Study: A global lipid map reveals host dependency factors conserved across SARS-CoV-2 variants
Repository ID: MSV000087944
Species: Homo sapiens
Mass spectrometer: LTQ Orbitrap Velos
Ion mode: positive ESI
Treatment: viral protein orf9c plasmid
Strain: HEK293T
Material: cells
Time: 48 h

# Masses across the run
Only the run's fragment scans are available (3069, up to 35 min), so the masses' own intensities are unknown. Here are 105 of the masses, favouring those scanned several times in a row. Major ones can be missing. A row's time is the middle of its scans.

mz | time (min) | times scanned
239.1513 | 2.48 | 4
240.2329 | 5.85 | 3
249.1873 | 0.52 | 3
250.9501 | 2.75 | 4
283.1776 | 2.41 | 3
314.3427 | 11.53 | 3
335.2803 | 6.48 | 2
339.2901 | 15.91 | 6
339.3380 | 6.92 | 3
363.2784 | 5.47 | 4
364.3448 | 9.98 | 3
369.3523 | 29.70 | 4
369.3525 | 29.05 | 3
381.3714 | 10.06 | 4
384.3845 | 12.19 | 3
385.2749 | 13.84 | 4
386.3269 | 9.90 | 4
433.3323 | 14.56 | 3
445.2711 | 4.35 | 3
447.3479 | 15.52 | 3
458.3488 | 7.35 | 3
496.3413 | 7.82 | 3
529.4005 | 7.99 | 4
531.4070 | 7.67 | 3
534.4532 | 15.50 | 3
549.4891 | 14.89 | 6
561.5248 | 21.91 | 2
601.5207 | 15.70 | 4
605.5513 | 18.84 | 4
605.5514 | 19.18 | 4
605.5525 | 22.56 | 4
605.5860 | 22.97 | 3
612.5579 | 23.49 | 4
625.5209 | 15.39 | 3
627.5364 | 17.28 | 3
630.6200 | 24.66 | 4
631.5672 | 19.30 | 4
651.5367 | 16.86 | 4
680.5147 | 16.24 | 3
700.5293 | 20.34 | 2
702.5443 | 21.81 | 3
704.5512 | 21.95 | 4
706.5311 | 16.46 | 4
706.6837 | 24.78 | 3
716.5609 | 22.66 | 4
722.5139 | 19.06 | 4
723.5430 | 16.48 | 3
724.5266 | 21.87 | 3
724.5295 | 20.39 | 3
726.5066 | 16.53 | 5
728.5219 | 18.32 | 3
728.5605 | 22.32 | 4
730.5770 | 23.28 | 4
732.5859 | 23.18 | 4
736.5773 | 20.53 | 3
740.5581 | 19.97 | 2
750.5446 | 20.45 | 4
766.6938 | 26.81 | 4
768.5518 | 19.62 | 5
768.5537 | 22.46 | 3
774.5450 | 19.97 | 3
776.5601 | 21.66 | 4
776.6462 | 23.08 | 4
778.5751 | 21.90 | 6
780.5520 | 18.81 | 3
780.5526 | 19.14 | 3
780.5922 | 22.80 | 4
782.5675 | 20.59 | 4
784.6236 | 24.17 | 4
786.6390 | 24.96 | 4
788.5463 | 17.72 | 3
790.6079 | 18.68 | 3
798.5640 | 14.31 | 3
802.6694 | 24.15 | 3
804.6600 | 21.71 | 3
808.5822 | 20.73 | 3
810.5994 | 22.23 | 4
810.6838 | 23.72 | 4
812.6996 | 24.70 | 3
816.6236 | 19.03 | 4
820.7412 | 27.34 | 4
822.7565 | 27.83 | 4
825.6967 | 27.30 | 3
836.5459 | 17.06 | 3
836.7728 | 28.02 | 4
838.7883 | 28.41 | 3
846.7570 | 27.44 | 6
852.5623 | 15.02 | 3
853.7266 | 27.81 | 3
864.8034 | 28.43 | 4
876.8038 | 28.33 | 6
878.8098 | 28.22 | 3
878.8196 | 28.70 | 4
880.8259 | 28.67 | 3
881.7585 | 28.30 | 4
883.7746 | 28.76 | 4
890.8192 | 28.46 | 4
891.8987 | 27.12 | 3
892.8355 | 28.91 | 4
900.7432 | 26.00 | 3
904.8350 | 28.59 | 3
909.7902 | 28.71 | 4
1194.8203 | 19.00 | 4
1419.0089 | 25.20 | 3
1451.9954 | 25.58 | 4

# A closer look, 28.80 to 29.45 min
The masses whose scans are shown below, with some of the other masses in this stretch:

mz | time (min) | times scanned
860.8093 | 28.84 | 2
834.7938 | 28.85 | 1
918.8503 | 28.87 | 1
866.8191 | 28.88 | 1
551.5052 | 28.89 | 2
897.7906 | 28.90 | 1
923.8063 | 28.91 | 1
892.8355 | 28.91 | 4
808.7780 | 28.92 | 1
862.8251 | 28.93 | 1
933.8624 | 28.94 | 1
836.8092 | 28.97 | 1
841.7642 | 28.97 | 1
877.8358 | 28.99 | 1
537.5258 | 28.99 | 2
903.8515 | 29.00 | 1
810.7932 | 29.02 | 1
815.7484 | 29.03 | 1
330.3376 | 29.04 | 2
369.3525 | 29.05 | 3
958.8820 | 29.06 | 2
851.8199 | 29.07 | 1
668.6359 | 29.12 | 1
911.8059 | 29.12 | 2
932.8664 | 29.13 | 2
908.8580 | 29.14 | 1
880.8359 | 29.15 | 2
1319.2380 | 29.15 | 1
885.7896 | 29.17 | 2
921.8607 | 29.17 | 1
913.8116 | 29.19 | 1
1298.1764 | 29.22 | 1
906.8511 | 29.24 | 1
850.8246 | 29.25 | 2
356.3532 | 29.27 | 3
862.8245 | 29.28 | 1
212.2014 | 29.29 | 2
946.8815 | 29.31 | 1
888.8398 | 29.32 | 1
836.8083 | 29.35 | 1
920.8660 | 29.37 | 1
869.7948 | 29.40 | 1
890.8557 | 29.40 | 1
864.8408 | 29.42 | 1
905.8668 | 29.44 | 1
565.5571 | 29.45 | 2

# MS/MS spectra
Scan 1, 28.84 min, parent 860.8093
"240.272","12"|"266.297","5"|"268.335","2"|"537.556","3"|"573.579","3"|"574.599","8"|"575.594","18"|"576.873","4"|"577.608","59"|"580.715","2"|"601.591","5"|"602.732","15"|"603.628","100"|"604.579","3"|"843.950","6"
Tentative composition C55H106NO5+. A better scan would help confirm this.

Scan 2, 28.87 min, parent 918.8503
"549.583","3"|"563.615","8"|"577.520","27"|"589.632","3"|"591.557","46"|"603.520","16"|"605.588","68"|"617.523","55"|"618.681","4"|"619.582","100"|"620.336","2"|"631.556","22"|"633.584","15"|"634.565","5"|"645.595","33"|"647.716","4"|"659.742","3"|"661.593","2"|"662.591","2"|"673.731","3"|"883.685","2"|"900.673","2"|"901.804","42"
Assigned product ions: 633.584 C41H77O4+, 605.588 C40H77O3+, 577.520 C37H69O4+, 563.615 C39H79O+. Tentative composition C58H112NO6+.

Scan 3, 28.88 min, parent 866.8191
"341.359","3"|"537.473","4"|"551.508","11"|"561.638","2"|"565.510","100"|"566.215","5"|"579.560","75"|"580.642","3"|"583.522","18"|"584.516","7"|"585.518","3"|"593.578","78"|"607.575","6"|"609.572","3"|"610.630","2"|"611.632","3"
The ion is C54H108NO6+. Class: Glycerolipids.

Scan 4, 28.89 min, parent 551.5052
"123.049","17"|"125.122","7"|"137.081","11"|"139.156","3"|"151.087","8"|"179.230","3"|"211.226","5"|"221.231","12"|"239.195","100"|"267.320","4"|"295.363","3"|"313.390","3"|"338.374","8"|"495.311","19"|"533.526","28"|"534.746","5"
The ion is C35H67O4+. A better scan would help confirm this.

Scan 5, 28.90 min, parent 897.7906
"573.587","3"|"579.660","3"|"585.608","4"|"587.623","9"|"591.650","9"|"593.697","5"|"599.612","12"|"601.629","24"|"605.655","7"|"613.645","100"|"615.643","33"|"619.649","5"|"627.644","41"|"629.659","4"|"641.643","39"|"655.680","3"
Tentative composition C56H106NaO6+. Another ion of the same compound would help confirm this.

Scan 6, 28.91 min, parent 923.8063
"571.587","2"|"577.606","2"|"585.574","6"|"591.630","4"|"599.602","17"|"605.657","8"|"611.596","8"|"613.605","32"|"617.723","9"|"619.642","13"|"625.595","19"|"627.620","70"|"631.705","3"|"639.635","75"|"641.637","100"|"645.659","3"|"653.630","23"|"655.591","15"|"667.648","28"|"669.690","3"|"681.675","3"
Tentative composition C58H108NaO6+. Another ion of the same compound would help confirm this.

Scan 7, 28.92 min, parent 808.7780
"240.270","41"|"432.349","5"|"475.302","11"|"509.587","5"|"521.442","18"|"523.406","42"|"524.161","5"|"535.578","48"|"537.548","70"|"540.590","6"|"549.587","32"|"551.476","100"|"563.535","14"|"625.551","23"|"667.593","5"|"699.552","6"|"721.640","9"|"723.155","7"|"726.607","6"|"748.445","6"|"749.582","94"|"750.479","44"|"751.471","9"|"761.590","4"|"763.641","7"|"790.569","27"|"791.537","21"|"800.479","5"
Tentative composition C51H102NO5+. A better scan would help confirm this. Some main peaks are unassigned, so the spectrum may be mixed.

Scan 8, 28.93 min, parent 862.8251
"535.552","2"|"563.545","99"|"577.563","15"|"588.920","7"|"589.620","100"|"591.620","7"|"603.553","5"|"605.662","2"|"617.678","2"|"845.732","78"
The ion is C55H108NO5+. A better scan would help confirm this.

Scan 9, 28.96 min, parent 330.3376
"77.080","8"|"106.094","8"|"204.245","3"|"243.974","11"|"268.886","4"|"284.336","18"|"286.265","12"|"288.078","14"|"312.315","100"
Likely formula C20H40O2 ([M+NH4]+, ion C20H44NO2+). Some main peaks are unassigned, so the spectrum may be mixed.

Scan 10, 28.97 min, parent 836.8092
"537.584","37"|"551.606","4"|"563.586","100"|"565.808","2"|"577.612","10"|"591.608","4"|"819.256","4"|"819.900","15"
Tentative composition C53H106NO5+.

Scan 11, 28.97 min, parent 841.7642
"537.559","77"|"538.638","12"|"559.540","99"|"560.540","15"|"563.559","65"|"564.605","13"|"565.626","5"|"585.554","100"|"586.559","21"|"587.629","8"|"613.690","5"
Tentative composition C53H102NaO5+. Another ion of the same compound would help confirm this.

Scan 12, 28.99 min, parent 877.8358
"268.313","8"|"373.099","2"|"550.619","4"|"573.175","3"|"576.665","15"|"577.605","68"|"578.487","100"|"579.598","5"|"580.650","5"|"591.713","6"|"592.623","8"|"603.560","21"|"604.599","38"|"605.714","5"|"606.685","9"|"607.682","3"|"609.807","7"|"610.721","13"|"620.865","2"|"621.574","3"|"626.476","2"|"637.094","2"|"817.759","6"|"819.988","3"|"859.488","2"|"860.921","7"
Tentative composition C55H109N2O5+. A better scan would help confirm this.

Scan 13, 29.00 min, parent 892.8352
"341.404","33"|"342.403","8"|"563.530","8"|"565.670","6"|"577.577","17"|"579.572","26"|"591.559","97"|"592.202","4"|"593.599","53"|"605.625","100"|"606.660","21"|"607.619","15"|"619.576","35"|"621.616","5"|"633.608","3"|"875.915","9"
Assigned ions: 605.625 C41H81O2+, 579.572 C38H75O3+. Tentative composition C56H110NO6+. Class: Glycerolipids.

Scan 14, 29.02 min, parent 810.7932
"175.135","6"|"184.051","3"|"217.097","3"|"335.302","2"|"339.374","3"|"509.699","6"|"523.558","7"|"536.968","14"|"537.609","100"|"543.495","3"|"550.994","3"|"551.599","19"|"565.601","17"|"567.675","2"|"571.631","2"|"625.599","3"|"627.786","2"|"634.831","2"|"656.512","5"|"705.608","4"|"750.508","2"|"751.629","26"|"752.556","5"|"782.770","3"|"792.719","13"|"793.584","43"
Tentative composition C51H104NO5+. A better scan would help confirm this.

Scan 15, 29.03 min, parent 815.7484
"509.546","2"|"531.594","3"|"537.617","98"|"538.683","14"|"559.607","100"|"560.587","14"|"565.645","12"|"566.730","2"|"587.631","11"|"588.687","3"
Tentative composition C51H100NaO5+. Another ion of the same compound would help confirm this.

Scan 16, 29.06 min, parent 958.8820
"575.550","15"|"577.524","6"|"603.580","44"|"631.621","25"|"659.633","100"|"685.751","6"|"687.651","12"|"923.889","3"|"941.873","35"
The ion is C61H116NO6+. A better scan would help confirm this.

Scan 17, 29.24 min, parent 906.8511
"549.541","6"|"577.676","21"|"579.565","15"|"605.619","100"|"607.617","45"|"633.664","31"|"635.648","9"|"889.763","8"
Tentative composition C57H112NO6+. A better scan would help confirm this.

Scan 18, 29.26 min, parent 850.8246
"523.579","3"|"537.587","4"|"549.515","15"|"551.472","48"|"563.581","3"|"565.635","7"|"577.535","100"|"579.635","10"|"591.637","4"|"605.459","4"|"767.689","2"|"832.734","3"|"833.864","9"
Tentative composition C54H108NO5+. A better scan would help confirm this. Some main peaks are unassigned, so the spectrum may be mixed.

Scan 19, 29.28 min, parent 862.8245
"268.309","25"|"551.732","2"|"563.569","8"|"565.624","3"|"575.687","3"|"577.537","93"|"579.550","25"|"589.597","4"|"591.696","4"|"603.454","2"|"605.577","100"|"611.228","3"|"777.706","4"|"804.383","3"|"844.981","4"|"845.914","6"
Tentative composition C55H108NO5+.

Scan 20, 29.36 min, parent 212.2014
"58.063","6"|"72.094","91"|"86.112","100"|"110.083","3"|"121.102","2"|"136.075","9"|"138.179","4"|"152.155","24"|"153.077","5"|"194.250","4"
The ion is C13H26NO+.

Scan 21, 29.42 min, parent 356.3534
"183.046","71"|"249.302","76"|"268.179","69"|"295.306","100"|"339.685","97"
The ion is C22H46NO2+. Some main peaks are unassigned, so the spectrum may be mixed.

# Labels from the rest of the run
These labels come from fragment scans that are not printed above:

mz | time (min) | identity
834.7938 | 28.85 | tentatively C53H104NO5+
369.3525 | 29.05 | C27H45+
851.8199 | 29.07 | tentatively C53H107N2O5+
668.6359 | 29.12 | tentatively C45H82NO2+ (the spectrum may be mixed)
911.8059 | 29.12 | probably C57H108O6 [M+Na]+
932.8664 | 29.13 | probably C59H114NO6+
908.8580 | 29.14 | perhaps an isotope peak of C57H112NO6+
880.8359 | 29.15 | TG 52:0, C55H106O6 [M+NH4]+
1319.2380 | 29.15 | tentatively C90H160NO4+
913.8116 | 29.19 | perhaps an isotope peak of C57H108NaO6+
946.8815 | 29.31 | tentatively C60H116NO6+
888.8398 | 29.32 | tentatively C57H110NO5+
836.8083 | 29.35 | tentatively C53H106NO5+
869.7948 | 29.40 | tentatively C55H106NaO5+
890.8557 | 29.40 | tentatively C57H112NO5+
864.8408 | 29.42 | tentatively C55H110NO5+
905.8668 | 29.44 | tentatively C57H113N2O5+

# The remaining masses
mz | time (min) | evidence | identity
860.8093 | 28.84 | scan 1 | tentatively C55H106NO5+
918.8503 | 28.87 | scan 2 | tentatively C58H112NO6+
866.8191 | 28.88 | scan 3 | C54H108NO6+
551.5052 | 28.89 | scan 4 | probably C35H67O4+
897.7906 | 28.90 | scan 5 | tentatively C56H106NaO6+
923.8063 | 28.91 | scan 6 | tentatively C58H108NaO6+
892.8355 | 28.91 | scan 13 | tentatively C56H110NO6+
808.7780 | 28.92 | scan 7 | tentatively C51H102NO5+ (the spectrum may be mixed)
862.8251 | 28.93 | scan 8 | probably C55H108NO5+
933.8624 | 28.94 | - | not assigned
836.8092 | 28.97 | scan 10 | tentatively C53H106NO5+
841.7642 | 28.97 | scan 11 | tentatively C53H102NaO5+
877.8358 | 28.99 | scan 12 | tentatively C55H109N2O5+
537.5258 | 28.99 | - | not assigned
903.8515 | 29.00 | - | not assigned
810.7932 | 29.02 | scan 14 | tentatively C51H104NO5+
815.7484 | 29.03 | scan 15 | tentatively C51H100NaO5+
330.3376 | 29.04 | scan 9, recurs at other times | probably C20H40O2 [M+NH4]+ (the spectrum may be mixed) (perhaps background, or a peak's tail)
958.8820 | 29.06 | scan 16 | probably C61H116NO6+
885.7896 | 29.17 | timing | probably [M+Na]+ of the molecule that gives 880.8359 (TG 52:0)
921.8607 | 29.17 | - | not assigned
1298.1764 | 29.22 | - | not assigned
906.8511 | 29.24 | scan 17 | tentatively C57H112NO6+
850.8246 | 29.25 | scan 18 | tentatively C54H108NO5+ (the spectrum may be mixed)
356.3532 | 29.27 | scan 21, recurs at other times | probably C22H46NO2+ (the spectrum may be mixed) (perhaps background, or a peak's tail)
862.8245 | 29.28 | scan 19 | tentatively C55H108NO5+
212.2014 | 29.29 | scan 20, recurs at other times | probably C13H26NO+ (perhaps background, or a peak's tail)
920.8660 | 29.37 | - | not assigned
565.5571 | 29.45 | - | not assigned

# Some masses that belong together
- At 29.15 min, 2 masses probably come from one molecule, TG 52:0 (C55H106O6): 880.8359 [M+NH4]+ and 885.7896 [M+Na]+.